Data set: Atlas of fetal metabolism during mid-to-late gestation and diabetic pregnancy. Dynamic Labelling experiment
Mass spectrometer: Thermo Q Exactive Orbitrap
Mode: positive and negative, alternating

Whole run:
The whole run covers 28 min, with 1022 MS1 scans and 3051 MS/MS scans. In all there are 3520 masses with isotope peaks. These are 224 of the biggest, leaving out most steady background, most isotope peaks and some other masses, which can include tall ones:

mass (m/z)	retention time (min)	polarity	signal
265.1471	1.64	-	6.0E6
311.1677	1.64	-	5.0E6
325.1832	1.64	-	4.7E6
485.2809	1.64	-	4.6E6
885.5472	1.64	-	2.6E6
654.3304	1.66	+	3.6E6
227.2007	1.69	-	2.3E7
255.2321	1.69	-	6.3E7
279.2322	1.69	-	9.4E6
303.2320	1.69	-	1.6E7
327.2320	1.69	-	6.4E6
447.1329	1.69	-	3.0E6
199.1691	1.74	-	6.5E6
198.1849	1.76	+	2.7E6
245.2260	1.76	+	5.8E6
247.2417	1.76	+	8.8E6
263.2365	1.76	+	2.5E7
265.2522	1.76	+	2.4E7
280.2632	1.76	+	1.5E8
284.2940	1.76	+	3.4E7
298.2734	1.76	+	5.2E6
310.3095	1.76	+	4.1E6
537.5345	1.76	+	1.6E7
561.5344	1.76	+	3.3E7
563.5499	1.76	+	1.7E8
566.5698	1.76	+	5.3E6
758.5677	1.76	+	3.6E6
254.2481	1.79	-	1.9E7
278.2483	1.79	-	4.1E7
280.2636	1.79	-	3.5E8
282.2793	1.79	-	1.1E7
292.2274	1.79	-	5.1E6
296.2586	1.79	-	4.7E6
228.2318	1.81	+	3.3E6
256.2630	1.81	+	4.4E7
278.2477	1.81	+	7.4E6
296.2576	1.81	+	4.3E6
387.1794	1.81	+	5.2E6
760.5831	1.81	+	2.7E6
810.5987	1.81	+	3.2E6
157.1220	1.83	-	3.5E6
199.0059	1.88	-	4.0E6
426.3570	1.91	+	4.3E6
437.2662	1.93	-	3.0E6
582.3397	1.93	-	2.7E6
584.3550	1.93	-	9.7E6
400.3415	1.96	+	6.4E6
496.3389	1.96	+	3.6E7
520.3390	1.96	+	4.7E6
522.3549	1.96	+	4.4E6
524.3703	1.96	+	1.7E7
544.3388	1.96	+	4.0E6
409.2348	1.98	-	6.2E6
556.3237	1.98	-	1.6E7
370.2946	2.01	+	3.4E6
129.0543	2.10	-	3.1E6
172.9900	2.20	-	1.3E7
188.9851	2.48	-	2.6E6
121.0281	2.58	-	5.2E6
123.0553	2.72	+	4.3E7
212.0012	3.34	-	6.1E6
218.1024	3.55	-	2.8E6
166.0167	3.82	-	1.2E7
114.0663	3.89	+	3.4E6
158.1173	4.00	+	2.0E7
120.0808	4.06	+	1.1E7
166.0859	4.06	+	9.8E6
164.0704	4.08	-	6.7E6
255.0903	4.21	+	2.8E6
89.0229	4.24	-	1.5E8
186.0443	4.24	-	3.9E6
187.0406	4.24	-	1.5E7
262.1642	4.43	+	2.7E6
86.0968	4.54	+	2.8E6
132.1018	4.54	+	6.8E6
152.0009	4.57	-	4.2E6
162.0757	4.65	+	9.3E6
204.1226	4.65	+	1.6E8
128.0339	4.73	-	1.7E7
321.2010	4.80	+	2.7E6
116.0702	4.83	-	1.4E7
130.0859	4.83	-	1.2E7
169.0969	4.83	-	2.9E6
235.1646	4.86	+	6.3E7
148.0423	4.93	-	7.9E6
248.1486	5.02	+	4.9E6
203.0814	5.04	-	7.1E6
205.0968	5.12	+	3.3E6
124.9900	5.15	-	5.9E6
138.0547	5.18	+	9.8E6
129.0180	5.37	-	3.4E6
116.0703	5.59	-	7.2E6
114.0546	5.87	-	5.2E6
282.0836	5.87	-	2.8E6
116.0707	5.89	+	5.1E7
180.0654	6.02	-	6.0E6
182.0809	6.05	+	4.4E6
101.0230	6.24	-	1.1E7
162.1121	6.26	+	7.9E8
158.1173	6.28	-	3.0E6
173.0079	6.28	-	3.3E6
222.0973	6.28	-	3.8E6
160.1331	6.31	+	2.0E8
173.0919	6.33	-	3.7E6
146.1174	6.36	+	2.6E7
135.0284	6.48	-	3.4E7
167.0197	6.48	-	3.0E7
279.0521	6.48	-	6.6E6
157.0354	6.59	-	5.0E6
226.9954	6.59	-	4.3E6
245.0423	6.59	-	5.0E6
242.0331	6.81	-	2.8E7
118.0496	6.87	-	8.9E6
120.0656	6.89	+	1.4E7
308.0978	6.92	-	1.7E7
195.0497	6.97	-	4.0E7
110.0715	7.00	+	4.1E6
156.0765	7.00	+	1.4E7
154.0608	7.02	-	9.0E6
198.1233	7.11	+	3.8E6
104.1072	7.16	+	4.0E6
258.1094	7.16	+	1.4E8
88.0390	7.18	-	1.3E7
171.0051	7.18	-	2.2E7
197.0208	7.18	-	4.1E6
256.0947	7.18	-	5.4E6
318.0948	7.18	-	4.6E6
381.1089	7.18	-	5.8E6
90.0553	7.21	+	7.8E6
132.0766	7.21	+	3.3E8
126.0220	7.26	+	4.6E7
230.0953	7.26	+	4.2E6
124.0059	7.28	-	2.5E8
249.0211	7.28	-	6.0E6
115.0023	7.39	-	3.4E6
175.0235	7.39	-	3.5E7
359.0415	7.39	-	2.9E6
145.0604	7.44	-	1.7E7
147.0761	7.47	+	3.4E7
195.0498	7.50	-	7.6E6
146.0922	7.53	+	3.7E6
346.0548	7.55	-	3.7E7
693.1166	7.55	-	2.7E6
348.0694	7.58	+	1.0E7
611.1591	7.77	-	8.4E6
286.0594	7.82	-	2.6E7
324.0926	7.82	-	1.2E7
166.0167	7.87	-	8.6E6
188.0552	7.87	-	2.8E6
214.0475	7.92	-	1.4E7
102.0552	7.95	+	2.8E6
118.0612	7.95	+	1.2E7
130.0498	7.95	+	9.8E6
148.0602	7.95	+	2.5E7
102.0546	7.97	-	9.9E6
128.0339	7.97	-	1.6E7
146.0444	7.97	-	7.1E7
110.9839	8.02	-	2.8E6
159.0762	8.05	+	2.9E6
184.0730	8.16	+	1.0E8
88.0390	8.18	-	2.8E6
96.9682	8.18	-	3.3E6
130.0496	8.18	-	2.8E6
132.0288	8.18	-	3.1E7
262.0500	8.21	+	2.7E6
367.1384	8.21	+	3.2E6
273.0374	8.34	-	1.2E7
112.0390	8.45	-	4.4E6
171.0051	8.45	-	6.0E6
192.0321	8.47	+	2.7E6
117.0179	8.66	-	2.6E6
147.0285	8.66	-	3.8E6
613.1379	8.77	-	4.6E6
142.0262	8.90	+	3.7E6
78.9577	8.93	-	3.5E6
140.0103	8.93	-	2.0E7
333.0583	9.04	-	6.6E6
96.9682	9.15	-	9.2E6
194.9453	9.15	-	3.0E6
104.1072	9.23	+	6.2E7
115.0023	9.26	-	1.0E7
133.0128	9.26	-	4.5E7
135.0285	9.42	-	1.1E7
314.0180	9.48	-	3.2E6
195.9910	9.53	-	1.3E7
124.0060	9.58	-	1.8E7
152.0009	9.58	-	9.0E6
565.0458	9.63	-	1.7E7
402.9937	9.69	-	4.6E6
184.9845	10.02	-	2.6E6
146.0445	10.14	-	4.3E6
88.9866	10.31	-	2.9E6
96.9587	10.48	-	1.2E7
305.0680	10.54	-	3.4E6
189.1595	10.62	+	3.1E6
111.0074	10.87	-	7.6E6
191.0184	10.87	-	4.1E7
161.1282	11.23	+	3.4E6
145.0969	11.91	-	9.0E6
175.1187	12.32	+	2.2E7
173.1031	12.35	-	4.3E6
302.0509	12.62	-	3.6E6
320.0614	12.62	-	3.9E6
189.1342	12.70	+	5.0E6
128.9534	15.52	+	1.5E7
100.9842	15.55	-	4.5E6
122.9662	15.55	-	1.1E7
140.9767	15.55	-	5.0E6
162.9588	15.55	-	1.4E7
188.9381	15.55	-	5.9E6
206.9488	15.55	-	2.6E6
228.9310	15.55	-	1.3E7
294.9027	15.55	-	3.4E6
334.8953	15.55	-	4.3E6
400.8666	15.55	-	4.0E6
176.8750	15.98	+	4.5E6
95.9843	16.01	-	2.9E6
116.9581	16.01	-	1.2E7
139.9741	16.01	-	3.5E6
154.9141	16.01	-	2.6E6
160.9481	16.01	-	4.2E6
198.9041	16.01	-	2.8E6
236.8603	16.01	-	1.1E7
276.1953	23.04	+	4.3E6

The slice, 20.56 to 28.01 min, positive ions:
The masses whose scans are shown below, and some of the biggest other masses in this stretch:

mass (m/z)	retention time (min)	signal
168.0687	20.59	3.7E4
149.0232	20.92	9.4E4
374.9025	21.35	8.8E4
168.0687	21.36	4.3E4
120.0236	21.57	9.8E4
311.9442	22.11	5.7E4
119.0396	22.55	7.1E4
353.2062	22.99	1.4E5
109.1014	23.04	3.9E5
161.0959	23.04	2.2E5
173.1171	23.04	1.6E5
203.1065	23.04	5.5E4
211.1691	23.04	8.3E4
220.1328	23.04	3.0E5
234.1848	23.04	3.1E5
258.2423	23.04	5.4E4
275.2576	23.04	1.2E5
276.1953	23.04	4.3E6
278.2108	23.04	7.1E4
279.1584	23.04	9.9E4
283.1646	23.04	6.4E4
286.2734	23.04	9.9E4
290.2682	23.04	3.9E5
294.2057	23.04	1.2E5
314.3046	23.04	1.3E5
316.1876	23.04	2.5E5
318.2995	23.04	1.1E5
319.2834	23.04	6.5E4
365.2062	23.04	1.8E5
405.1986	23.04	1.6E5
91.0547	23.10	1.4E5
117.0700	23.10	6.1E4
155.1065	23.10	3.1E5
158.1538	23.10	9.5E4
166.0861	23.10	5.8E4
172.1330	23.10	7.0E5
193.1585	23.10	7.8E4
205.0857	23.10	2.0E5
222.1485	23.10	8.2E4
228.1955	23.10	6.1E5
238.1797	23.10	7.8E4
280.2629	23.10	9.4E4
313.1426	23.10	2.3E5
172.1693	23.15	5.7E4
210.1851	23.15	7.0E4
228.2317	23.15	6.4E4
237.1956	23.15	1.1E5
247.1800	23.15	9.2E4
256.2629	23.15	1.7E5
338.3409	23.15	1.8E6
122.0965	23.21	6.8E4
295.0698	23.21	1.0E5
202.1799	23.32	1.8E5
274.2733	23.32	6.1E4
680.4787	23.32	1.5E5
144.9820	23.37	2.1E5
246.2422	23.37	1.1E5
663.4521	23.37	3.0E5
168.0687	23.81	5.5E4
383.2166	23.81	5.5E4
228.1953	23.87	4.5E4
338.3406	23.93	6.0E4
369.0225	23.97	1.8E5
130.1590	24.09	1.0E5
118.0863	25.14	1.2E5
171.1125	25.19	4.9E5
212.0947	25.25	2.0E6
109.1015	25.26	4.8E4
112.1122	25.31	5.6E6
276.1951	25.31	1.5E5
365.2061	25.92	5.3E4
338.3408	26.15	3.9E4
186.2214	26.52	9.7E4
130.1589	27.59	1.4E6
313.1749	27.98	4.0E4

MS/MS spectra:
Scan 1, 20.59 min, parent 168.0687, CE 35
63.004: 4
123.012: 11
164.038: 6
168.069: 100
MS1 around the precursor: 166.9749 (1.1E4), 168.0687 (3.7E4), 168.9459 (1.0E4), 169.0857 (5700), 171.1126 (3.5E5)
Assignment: The ion is C5H14NO3S+. Possibly formed in the source. (p = 0.91)

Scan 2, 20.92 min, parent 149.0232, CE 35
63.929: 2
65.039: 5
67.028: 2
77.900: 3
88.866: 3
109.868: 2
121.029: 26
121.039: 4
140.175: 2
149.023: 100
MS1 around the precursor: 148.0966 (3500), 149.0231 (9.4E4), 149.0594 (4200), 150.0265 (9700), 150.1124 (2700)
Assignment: The ion is C8H5O3+. (p = 1.00)

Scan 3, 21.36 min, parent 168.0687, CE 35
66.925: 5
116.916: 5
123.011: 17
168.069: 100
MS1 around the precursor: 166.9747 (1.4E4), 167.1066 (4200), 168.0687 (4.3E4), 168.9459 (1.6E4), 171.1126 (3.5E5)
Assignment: The ion is C5H14NO3S+. Possibly formed in the source. (p = 0.96)

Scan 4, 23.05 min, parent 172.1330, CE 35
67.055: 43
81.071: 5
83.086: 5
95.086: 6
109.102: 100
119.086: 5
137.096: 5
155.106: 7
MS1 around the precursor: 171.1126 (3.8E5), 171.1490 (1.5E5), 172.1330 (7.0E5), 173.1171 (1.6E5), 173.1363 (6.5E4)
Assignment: The ion is C9H18NO2+. (p = 1.00)

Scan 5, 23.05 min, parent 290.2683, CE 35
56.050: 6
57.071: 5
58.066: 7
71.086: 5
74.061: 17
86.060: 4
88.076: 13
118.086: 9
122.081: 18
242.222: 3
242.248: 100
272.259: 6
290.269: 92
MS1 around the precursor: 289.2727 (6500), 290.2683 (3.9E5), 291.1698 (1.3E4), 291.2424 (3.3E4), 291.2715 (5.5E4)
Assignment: Ion C16H36NO3+, likely [M+H]+ of C16H35NO3; structure open. (p = 0.90).
Ranked candidates for C16H35NO3 [M+H]+: N,N-bis(2-hydroxyethyl)dodecan-1-amine oxide, CCCCCCCCCCCC[N+]([O-])(CCO)CCO, p=0.49 | other, p=0.51

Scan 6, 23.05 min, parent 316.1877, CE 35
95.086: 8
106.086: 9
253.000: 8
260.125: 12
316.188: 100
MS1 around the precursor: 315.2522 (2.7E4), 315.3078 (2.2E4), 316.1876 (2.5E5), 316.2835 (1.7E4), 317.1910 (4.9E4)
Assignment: The ion is C17H27NNaO3+. (p = 0.90).
Ranked candidates for C17H27NO3 [M+Na]+: Dihydrobunolol, CC(C)(C)NCC(O)COc1cccc2c1CCCC2O, p=0.33 | CC(C)(C)OC(=O)C(N)Cc1ccc(OC(C)(C)C)cc1, p=0.03 | other, p=0.64

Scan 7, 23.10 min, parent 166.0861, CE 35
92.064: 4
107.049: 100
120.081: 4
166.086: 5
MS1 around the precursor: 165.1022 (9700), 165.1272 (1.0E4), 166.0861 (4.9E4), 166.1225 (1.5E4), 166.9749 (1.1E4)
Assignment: The ion is C9H12NO2+. (p = 1.00)

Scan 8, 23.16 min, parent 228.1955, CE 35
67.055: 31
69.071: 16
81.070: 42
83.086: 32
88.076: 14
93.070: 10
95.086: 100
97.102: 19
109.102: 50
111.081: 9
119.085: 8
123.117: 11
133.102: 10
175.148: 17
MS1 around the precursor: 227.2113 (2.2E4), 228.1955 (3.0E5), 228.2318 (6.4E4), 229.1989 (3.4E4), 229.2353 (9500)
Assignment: The ion is C13H26NO2+. (p = 1.00)

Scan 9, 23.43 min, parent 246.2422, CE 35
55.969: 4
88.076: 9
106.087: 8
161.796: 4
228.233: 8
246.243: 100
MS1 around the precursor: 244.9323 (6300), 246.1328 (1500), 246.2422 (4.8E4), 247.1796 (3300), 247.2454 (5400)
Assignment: The ion is C14H32NO2+. (p = 1.00)

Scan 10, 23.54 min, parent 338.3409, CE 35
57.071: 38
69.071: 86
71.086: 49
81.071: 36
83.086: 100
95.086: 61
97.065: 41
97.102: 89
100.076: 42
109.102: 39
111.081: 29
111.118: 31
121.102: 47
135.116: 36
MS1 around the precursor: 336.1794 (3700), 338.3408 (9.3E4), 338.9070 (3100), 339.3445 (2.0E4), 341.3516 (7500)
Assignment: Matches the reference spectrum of FA 22:1 amide: C22H43NO, ion [M+H]+.

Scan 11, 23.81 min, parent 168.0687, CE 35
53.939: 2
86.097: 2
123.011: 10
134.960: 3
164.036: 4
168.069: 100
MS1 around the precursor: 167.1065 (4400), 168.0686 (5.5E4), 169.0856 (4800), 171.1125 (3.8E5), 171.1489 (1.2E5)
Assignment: Neutral losses: C2H7N to 123.011. Best ion formula, uncertain: C5H14NO3S+. (p = 0.88).
Ranked candidates for C5H13NO3S [M+H]+: 3-(dimethylamino)propane-1-sulfonic acid, CN(C)CCCS(=O)(=O)O, p=0.12 | 3-(ethylamino)propane-1-sulfonic acid, CCNCCCS(=O)(=O)O, p=0.05 | 1-(propylamino)ethanesulfonic acid, CCCNC(C)S(=O)(=O)O, p=0.04 | other, p=0.79

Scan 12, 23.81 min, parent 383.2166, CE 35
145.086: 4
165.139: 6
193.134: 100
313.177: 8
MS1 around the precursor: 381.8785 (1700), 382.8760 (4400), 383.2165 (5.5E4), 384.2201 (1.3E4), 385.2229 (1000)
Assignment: Fragments with one fitting formula: 165.139 C10H17N2+. Formula candidates: C19H31N2O6+ 0.75. If right, neutral C19H30N2O6, [M+H]+.

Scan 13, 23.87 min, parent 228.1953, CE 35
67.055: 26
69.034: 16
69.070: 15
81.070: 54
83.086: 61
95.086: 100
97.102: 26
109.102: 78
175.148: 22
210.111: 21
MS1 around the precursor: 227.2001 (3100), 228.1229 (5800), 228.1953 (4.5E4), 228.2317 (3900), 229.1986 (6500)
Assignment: The ion is C13H26NO2+. (p = 1.00)

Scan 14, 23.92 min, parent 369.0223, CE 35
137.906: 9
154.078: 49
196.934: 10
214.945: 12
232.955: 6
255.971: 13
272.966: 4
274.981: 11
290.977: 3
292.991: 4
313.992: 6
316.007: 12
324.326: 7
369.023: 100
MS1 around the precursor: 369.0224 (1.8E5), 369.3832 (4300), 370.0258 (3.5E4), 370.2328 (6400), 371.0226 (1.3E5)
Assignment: Formula candidates: C16H15Cl2N2O2S+ 0.33.

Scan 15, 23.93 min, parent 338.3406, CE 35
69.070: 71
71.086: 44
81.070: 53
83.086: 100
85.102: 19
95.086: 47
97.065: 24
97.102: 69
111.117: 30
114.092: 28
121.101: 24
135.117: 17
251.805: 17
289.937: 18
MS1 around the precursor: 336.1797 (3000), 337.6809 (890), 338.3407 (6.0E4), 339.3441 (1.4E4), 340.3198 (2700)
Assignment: Tentative: FA 22:1 amide (C22H43NO, [M+H]+).

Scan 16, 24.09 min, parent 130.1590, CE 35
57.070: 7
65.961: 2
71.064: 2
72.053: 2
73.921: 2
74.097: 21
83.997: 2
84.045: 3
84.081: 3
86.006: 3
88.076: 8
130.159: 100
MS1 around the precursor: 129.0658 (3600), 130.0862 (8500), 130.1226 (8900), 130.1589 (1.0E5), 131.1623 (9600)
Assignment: The ion is C8H20N+. (p = 0.99)

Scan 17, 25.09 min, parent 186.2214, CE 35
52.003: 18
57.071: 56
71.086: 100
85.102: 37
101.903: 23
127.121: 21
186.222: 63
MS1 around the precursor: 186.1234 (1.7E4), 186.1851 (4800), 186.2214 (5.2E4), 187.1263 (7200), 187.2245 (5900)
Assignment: The ion is C12H28N+. (p = 1.00)

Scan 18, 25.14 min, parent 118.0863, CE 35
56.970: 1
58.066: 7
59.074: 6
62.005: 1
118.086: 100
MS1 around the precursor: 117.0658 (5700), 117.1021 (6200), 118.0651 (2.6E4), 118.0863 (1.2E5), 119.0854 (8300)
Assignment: The ion is C5H12NO2+. (p = 1.00)

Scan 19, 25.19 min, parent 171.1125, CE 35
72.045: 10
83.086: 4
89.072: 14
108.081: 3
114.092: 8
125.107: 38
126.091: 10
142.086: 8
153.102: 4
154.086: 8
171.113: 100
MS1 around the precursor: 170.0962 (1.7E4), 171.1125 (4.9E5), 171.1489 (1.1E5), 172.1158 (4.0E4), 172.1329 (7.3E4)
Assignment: The ion is C8H15N2O2+. (p = 0.99)

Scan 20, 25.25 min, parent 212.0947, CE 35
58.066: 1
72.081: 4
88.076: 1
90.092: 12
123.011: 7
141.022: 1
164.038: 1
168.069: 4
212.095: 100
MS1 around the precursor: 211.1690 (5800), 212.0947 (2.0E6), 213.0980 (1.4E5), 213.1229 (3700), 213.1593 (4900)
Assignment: The ion is C7H18NO4S+. (p = 1.00)

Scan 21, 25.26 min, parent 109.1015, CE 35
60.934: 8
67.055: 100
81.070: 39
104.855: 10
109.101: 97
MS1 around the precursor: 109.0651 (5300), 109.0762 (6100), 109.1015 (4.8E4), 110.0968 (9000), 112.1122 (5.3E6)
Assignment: The ion is C8H13+. (p = 0.98)

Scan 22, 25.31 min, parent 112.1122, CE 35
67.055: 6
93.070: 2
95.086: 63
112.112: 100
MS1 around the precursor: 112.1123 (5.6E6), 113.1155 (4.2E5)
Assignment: The ion is C7H14N+. (p = 1.00)

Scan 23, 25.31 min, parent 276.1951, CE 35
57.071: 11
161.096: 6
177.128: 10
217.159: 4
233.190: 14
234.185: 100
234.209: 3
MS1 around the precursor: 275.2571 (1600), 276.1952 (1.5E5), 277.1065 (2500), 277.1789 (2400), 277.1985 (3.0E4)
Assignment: The ion is C17H26NO2+. (p = 0.93).
Ranked candidates for C17H25NO2 [M+H]+: CC(C)(C)c1cc(C2CC(=O)N2)cc(C(C)(C)C)c1O (in silico), p=0.10 | 3-(3,5-ditert-butyl-2-hydroxyphenyl)prop-2-enamide, CC(C)(C)c1cc(C=CC(N)=O)c(O)c(C(C)(C)C)c1, p=0.03 | other, p=0.87

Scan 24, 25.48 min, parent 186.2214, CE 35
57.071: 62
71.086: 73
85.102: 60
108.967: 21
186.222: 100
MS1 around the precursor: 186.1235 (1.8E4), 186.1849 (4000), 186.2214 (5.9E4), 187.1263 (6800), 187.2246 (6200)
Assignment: The ion is C12H28N+. (p = 1.00)

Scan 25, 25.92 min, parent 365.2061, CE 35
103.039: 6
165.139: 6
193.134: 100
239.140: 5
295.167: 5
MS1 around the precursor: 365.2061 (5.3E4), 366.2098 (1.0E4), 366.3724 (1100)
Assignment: Formula C19H28N2O5 ([M+H]+), rings plus double bonds: 7. No structure assigned.

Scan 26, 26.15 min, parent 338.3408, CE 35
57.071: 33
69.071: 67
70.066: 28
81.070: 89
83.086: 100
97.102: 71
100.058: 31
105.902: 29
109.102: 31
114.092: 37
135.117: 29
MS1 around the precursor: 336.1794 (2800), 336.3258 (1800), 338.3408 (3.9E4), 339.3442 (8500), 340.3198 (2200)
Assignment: Ion C22H44NO+, likely [M+H]+ of C22H43NO; structure open. (p = 0.89)

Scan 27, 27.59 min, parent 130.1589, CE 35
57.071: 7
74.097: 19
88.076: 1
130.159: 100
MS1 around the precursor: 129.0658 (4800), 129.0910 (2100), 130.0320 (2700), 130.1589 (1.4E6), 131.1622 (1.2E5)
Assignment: The ion is C8H20N+. (p = 1.00) Likely class: Organonitrogen compounds.

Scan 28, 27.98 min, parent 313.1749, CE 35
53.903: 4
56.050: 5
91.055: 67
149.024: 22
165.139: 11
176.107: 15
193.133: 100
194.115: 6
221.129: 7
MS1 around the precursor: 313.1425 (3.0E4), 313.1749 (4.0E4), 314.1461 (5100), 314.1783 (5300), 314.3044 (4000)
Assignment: Best formula C15H24N2O5 as [M+H]+; not identified further.

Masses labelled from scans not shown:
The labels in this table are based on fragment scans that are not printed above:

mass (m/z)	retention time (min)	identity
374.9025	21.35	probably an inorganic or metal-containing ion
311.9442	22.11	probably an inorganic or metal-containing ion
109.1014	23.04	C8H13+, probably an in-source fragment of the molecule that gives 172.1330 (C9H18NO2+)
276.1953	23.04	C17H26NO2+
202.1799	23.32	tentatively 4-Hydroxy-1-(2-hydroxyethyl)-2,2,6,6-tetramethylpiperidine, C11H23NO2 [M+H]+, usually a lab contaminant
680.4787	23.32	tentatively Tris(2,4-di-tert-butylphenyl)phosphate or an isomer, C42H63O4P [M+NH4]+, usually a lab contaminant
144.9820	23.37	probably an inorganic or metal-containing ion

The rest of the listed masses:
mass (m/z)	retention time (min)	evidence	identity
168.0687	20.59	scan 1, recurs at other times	probably C5H14NO3S+ (perhaps background, or a peak's tail)
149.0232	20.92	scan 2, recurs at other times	C8H5O3+ (perhaps background, or a peak's tail)
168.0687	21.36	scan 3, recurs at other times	probably C5H14NO3S+ (perhaps background, or a peak's tail)
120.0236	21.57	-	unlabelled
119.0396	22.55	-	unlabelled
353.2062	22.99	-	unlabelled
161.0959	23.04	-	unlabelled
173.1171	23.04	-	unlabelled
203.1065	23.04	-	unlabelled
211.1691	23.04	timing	probably [M+H]+ of the molecule that gives 228.1955 (C13H22O2)
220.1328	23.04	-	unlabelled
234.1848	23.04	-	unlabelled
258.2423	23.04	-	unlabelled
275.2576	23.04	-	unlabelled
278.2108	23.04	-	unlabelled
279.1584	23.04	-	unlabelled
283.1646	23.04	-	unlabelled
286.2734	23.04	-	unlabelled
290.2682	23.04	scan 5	probably C16H35NO3 [M+H]+
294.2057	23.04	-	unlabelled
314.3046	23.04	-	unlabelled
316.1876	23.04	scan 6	C17H27NNaO3+
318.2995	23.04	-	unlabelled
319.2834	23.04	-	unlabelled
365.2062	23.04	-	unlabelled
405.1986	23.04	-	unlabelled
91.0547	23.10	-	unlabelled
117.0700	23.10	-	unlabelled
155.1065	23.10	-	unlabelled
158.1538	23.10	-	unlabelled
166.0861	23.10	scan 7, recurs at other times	C9H12NO2+ (perhaps background, or a peak's tail)
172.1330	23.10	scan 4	C9H18NO2+
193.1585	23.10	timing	probably [M+H-H2O]+ of the molecule that gives 228.1955 (C13H22O2)
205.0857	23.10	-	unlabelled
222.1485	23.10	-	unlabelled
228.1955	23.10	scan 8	C13H26NO2+, which with 211.1691 and 193.1585 fits [M+NH4]+ of C13H22O2
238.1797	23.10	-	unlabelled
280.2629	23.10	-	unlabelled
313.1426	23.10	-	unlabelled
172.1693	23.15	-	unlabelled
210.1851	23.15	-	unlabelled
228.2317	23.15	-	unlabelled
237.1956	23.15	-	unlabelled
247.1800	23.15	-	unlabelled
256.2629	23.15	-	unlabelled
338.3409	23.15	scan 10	putatively FA 22:1 amide, C22H43NO [M+H]+, usually a lab contaminant
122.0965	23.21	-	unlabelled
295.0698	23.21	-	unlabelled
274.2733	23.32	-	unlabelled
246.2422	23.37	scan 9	C14H32NO2+
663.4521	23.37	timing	probably [M+H]+ of the molecule that gives 680.4787 (tentatively Tris(2,4-di-tert-butylphenyl)phosphate or an isomer), usually a lab contaminant
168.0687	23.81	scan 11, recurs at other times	tentatively C5H14NO3S+ (perhaps background, or a peak's tail)
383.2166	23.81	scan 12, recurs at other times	unlabelled (perhaps background, or a peak's tail)
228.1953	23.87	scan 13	C13H26NO2+
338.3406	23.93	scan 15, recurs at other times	tentatively FA 22:1 amide or an isomer, C22H43NO [M+H]+, usually a lab contaminant (perhaps background, or a peak's tail)
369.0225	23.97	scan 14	unlabelled
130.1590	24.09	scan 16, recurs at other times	C8H20N+ (perhaps background, or a peak's tail)
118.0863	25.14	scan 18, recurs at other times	C5H12NO2+ (perhaps background, or a peak's tail)
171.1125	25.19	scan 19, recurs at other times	C8H15N2O2+ (perhaps background, or a peak's tail)
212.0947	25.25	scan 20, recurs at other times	C7H18NO4S+ (perhaps background, or a peak's tail)
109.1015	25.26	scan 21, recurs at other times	C8H13+ (perhaps background, or a peak's tail)
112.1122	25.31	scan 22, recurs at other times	C7H14N+ (perhaps background, or a peak's tail)
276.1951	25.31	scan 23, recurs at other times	C17H26NO2+ (perhaps background, or a peak's tail)
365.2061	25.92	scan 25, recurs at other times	probably C19H28N2O5 [M+H]+ (perhaps background, or a peak's tail)
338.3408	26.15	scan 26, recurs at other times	probably C22H43NO [M+H]+ (perhaps background, or a peak's tail)
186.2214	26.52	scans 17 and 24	C12H28N+
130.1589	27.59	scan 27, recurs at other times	C8H20N+ (perhaps background, or a peak's tail)
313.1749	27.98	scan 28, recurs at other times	probably C15H24N2O5 [M+H]+ (perhaps background, or a peak's tail)

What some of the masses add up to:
- At 23.10 min, 3 masses probably come from one molecule, C13H22O2: 228.1955 [M+NH4]+, 211.1691 [M+H]+ and 193.1585 [M+H-H2O]+.
- At 23.32 min, 2 masses probably come from one molecule, tentatively Tris(2,4-di-tert-butylphenyl)phosphate or an isomer (C42H63O4P), usually a lab contaminant: 680.4787 [M+NH4]+ and 663.4521 [M+H]+.